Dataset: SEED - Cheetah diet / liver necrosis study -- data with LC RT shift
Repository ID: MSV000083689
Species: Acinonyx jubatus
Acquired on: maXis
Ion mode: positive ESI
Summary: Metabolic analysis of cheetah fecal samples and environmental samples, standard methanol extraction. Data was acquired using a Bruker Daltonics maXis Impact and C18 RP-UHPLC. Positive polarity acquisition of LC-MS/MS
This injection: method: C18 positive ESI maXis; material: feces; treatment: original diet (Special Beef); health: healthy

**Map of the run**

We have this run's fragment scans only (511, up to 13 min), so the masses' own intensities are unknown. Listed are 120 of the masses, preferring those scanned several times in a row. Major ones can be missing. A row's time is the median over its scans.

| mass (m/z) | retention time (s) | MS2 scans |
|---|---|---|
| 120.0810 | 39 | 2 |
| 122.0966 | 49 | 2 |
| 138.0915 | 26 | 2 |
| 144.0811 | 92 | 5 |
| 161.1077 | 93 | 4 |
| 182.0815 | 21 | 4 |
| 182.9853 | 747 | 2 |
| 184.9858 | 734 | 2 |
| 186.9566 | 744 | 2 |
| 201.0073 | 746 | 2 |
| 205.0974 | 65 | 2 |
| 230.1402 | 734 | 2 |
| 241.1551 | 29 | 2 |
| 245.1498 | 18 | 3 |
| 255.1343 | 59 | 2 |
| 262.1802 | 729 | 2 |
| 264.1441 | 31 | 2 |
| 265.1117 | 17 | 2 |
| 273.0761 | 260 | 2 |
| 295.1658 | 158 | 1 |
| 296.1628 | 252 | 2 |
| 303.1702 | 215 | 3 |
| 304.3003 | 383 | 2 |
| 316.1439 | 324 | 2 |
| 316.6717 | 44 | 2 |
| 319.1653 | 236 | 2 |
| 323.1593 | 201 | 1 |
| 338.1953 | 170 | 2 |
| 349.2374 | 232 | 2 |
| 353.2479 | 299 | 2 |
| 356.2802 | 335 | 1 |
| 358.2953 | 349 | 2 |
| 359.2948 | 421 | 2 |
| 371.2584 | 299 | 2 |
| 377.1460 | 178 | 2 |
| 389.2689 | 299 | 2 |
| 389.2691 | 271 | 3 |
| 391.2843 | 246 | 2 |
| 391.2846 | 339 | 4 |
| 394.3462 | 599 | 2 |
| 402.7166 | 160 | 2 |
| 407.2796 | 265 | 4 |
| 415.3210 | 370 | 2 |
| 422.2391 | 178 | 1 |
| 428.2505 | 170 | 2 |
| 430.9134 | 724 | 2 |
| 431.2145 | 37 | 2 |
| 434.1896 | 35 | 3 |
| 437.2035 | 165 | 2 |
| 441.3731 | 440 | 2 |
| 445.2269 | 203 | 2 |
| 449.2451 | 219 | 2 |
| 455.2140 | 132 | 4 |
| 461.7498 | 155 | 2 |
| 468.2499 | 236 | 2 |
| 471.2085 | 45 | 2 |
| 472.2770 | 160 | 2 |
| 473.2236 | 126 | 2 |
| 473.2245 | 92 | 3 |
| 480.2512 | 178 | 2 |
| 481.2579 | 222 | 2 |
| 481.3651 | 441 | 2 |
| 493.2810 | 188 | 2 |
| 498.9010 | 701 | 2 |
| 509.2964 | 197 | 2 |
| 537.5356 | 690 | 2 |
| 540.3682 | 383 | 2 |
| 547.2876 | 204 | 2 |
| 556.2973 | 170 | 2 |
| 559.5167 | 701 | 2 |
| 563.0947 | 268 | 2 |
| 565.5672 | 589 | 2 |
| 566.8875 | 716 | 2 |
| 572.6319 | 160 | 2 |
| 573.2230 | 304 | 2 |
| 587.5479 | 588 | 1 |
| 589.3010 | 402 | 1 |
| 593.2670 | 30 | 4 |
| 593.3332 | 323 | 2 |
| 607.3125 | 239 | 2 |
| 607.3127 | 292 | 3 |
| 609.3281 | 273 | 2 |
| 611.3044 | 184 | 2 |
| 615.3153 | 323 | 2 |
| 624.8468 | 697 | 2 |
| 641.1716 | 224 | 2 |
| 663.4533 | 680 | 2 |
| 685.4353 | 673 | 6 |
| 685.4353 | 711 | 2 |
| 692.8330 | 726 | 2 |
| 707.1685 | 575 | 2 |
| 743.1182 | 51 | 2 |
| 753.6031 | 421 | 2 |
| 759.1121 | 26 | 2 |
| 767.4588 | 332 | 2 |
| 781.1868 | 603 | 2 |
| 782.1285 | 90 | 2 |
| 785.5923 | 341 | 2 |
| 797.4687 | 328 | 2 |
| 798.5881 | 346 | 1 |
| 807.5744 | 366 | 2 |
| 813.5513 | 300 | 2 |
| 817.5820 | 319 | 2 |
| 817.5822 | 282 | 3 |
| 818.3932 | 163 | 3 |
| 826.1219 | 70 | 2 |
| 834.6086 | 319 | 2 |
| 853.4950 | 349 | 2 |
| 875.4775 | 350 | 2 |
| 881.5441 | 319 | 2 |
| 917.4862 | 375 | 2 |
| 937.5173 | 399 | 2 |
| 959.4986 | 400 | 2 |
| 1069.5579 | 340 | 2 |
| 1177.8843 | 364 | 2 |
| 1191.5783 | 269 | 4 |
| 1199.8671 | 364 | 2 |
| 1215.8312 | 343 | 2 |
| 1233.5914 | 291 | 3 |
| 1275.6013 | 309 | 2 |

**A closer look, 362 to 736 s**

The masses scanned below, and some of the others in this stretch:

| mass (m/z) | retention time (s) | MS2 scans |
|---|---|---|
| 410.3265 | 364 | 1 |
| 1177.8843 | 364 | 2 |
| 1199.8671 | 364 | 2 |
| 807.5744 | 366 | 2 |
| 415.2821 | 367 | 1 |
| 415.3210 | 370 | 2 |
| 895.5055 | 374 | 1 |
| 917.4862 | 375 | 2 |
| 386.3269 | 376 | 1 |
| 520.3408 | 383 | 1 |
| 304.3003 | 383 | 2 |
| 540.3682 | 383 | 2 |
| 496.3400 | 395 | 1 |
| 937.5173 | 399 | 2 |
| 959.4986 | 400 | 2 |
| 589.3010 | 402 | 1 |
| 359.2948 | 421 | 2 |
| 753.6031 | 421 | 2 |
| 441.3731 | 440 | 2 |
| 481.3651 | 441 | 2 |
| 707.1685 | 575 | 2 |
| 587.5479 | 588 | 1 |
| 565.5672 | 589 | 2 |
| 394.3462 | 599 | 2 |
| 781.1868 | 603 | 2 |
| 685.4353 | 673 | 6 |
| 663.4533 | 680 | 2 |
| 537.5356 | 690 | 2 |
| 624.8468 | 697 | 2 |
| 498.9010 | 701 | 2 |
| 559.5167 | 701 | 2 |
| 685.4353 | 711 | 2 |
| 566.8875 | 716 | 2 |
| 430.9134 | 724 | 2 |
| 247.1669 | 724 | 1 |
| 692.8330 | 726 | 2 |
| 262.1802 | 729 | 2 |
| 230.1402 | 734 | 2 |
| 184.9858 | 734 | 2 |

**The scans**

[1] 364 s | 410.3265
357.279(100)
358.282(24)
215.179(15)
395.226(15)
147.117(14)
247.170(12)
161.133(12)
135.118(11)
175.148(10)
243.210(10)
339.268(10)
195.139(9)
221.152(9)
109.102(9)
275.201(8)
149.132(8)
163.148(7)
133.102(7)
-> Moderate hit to Deoxycholic acid, C1CC2C(CC(O)C3(C)C(C(C)CCC(=O)O)CCC23)C2(C)CCC(O)CC12; C24H40O4 as [M+NH4]+. The formula is firmer than the structure. Alternative with the same formula: ChenoDeoxyCholic acid (CC(CCC(=O)O)C1CCC2C3C(O)CC4CC(O)CCC4(C)C3CCC12C).
Fragment ions:
  109.102: C8H13+
  133.102: C10H13+
  135.118: C10H15+
  147.117: C11H15+
  149.132: C11H17+
  161.133: C12H17+
  163.148: C12H19+
  175.148: C13H19+
  215.179: C16H23+
  339.268: C24H35O+
  357.279: C24H37O2+

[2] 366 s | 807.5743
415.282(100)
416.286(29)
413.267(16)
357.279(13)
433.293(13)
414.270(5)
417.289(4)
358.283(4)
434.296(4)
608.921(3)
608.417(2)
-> Comes out with scan 1, and the two masses fit one molecule, C24H40O4, as [M+NH4]+ there and [2M+Na]+ here. The ion is then C48H80NaO8+.
Fragment ions:
  357.279: C24H37O2+
  413.267: C24H38NaO4+
  415.282: C24H40NaO4+
  433.293: C24H42NaO5+

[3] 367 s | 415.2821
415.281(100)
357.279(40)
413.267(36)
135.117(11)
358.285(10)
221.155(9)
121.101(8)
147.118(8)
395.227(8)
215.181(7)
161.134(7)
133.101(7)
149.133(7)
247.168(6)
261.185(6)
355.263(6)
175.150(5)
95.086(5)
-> Comes out with scan 1, and the two masses fit one molecule, C24H40O4, as [M+NH4]+ there and [M+Na]+ here. Formula C24H40O4, ion [M+Na]+. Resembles Deoxycholic acid (C1C2C(CCC3CC(O)CCC32C)C2CCC(C(C)CCC(=O)O)C2(C)C1O) but not peak for peak; possibly an isomer. Could also be ChenoDeoxyCholic acid (CC(CCC(=O)O)C1CCC2C3C(O)CC4CC(O)CCC4(C)C3CCC12C).
Fragment ions:
  95.086: C7H11+
  121.101: C9H13+
  133.101: C10H13+
  135.117: C10H15+
  147.118: C11H15+
  149.133: C11H17+
  215.181: C16H23+
  221.155: C14H21O2+
  247.168: C14H24NaO2+
  261.185: C17H25O2+
  357.279: C24H37O2+
  415.281: C24H40NaO4+ precursor

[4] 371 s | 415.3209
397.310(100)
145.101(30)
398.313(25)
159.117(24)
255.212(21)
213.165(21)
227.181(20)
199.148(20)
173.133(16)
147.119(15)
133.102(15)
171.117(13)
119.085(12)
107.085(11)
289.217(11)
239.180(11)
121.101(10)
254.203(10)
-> [M+H-2H2O]+, C27H46O5, C(CCC(C)C1CCC2C3C(O)CC4CC(O)CCC4(C)C3CC(O)C12C)C(C)C(=O)O, trihydroxycholestanoic acid [level 2] Regioisomers cannot be ruled out by MS2.
Fragment ions:
  107.085: C8H11+
  119.085: C9H11+
  121.101: C9H13+
  133.102: C10H13+
  145.101: C11H13+
  159.117: C12H15+
  171.117: C13H15+
  173.133: C13H17+
  199.148: C15H19+
  227.181: C17H23+
  239.180: C18H23+
  254.203: C19H26+•
  289.217: C19H29O2+
  397.310: C27H41O2+

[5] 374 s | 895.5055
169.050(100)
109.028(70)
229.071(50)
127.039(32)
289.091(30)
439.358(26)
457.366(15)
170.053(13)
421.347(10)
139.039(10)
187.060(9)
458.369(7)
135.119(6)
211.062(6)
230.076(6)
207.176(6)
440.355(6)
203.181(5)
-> Ion formula C47H75O16+; adduct and structure open. (p = 0.94).
Fragment ions:
  109.028: C6H5O2+
  127.039: C6H7O3+
  139.039: C7H7O3+
  169.050: C8H9O4+
  187.060: C8H11O5+
  203.181: C15H23+
  229.071: C10H13O6+
  421.347: C30H45O+
  439.358: C30H47O2+

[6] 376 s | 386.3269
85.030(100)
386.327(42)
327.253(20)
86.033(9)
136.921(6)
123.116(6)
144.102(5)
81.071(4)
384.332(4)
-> [M+H]+ of CAR 15:0, C22H43NO4 (rule-based lipid annotation).
Fragment ions:
  85.030: C4H5O2+
  123.116: C9H15+
  144.102: C7H14NO2+
  327.253: C19H35O4+
  386.327: C22H44NO4+ precursor

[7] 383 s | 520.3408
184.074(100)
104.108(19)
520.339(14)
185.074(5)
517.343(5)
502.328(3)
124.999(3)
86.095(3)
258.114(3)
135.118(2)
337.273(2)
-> LPC 18:2, C26H50NO7P, [M+H]+; lysophosphatidylcholine by its class-specific fragments. The chain is known only by its carbons and double bonds.
Fragment ions:
  104.108: C5H14NO+
  184.074: C5H15NO4P+
  520.339: C26H51NO7P+ precursor

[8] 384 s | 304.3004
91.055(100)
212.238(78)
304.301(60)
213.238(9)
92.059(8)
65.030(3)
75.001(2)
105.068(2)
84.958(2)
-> [M]+ of C21H38N: Benzododecinium, CCCCCCCCCCCC[N+](C)(C)Cc1ccccc1, or an isomer much like it. (p = 0.95).
Fragment ions:
  91.055: C7H7+
  212.238: C14H30N+
  304.301: C21H38N+ precursor

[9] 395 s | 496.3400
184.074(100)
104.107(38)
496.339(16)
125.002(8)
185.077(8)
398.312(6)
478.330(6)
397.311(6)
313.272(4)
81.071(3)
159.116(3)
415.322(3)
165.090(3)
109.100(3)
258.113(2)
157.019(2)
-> [M+H]+ of LPC 16:0, C24H50NO7P (rule-based lipid annotation).
Fragment ions:
  104.107: C5H14NO+
  184.074: C5H15NO4P+
  478.330: C24H49NO6P+
  496.339: C24H51NO7P+ precursor

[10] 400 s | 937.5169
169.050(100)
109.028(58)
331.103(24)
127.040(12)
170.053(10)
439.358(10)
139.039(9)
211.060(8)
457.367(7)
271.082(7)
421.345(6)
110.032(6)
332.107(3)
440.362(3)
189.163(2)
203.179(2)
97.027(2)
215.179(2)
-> Ion formula C49H77O17+; adduct and structure open. (p = 0.94).
Fragment ions:
  109.028: C6H5O2+
  127.040: C6H7O3+
  139.039: C7H7O3+
  169.050: C8H9O4+
  211.060: C10H11O5+
  271.082: C12H15O7+
  331.103: C14H19O9+
  439.358: C30H47O2+
  457.367: C30H49O3+

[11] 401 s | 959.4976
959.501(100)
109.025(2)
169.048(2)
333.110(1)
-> Likely formula C49H76O17 ([M+Na]+, ion C49H76NaO17+). This ion alone may not settle the call. (p = 0.90).
Fragment ions:
  109.025: C4H6NaO2+
  169.048: C6H10NaO4+
  333.110: C19H18NaO4+
  959.501: C49H76NaO17+ precursor

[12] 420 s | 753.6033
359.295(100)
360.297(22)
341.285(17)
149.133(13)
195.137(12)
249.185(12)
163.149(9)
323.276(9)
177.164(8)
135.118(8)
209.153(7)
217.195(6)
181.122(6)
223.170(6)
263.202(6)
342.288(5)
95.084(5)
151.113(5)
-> Ion formula C48H81O6+; adduct and structure open. (p = 1.00).
Fragment ions:
  135.118: C10H15+
  149.133: C11H17+
  163.149: C12H19+
  177.164: C13H21+
  181.122: C11H17O2+
  209.153: C13H21O2+
  217.195: C16H25+
  223.170: C14H23O2+
  249.185: C16H25O2+
  341.285: C24H37O+
  359.295: C24H39O2+

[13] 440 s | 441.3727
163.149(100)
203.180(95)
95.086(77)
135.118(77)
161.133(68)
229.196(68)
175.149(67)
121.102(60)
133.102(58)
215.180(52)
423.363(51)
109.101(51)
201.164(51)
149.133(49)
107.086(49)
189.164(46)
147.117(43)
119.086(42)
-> Ion formula C30H49O2+; adduct and structure open. (p = 1.00).
Fragment ions:
  95.086: C7H11+
  107.086: C8H11+
  109.101: C8H13+
  119.086: C9H11+
  121.102: C9H13+
  133.102: C10H13+
  135.118: C10H15+
  147.117: C11H15+
  149.133: C11H17+
  161.133: C12H17+
  163.149: C12H19+
  175.149: C13H19+
  189.164: C14H21+
  201.164: C15H21+
  203.180: C15H23+
  215.180: C16H23+
  229.196: C17H25+
  423.363: C30H47O+

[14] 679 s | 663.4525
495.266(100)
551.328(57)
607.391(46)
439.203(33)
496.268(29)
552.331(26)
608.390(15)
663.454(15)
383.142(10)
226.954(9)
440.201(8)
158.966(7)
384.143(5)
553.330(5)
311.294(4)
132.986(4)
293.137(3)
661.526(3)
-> Neutral formula C42H63O4P ([M+H]+); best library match Tris(2,4-di-tert-butylphenyl)phosphate, SMILES CC(C)(C)c1ccc(OP(=O)(Oc2ccc(C(C)(C)C)cc2C(C)(C)C)Oc2ccc(C(C)(C)C)cc2C(C)(C)C)c(C(C)(C)C)c1.
Fragment ions:
  383.142: C22H24O4P+
  439.203: C26H32O4P+
  495.266: C30H40O4P+
  551.328: C34H48O4P+
  607.391: C38H56O4P+
  663.454: C42H64O4P+ precursor

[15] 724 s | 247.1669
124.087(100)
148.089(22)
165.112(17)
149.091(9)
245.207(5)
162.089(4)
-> Ion formula C12H19N6+; adduct and structure open. This ion alone may not settle the call. (p = 0.91).
Fragment ions:
  124.087: C6H10N3+

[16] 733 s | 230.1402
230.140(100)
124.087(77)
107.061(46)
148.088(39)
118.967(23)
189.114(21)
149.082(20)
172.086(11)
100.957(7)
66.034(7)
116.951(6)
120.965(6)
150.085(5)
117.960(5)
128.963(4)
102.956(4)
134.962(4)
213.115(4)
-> Ion formula C12H16N5+; adduct and structure open. (p = 1.00). Likely class: Diazines.
Fragment ions:
  66.034: C4H4N+
  107.061: C6H7N2+
  124.087: C6H10N3+
  148.088: C8H10N3+
  149.082: C7H9N4+
  189.114: C10H13N4+
  230.140: C12H16N5+ precursor

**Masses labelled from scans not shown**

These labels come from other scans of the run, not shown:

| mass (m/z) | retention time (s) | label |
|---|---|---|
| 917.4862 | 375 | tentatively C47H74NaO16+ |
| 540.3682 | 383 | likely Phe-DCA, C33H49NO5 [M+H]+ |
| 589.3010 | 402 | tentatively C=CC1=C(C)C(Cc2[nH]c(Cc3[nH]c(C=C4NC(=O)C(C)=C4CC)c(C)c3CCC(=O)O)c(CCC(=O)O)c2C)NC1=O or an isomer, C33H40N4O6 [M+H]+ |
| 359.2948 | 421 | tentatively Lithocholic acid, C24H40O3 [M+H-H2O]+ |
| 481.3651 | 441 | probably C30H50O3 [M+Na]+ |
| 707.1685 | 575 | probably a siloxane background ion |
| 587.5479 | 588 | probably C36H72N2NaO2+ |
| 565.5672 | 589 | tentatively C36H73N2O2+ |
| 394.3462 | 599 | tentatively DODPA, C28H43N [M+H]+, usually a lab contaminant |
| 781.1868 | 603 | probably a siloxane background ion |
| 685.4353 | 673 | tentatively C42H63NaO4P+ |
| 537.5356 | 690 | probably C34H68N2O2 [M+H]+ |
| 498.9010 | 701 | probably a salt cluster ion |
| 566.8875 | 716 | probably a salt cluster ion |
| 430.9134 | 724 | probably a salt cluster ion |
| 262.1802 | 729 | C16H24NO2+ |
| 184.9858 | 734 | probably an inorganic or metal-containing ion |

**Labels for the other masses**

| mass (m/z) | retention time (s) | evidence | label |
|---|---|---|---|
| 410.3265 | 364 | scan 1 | tentatively Deoxycholic acid or an isomer, C24H40O4 [M+NH4]+ |
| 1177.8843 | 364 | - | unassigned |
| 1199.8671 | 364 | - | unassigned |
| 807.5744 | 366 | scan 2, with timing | probably [2M+Na]+ of the molecule that gives 410.3265 (tentatively Deoxycholic acid or an isomer) |
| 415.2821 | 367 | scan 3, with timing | probably [M+Na]+ of the molecule that gives 410.3265 (tentatively Deoxycholic acid or an isomer) |
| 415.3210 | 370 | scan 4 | putatively trihydroxycholestanoic acid, C27H46O5 [M+H-2H2O]+ |
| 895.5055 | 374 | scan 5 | C47H75O16+ |
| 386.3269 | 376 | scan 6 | CAR 15:0, C22H43NO4 [M+H]+ |
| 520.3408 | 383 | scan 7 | LPC 18:2, C26H50NO7P [M+H]+ |
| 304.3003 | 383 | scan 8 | Benzododecinium or an isomer, C21H38N [M]+, usually a lab contaminant |
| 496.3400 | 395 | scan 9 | LPC 16:0, C24H50NO7P [M+H]+ |
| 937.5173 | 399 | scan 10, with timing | probably [M+H]+ of the molecule that gives 959.4986 (C49H76O17) |
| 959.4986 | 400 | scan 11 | probably C49H76O17 [M+Na]+ |
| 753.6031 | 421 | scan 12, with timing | probably [2M+H]+ of the molecule that gives 359.2948 (tentatively Lithocholic acid) |
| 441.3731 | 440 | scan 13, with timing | probably [M+H-H2O]+ of the molecule that gives 481.3651 (C30H50O3) |
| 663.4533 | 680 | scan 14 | putatively Tris(2,4-di-tert-butylphenyl)phosphate, C42H63O4P [M+H]+, usually a lab contaminant |
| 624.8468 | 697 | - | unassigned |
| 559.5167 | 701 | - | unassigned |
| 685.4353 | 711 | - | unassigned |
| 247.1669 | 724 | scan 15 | probably C12H19N6+ |
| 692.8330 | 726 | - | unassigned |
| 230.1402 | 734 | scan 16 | C12H16N5+ |

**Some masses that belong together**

- At 364 s, 3 masses probably come from one molecule, tentatively Deoxycholic acid or an isomer (C24H40O4): 410.3265 [M+NH4]+, 415.2821 [M+Na]+ and 807.5744 [2M+Na]+.
- At 400 s, 2 masses probably come from one molecule, C49H76O17: 959.4986 [M+Na]+ and 937.5173 [M+H]+.
- At 421 s, 2 masses probably come from one molecule, tentatively Lithocholic acid (C24H40O3): 359.2948 [M+H-H2O]+ and 753.6031 [2M+H]+.
- At 441 s, 2 masses probably come from one molecule, C30H50O3: 481.3651 [M+Na]+ and 441.3731 [M+H-H2O]+.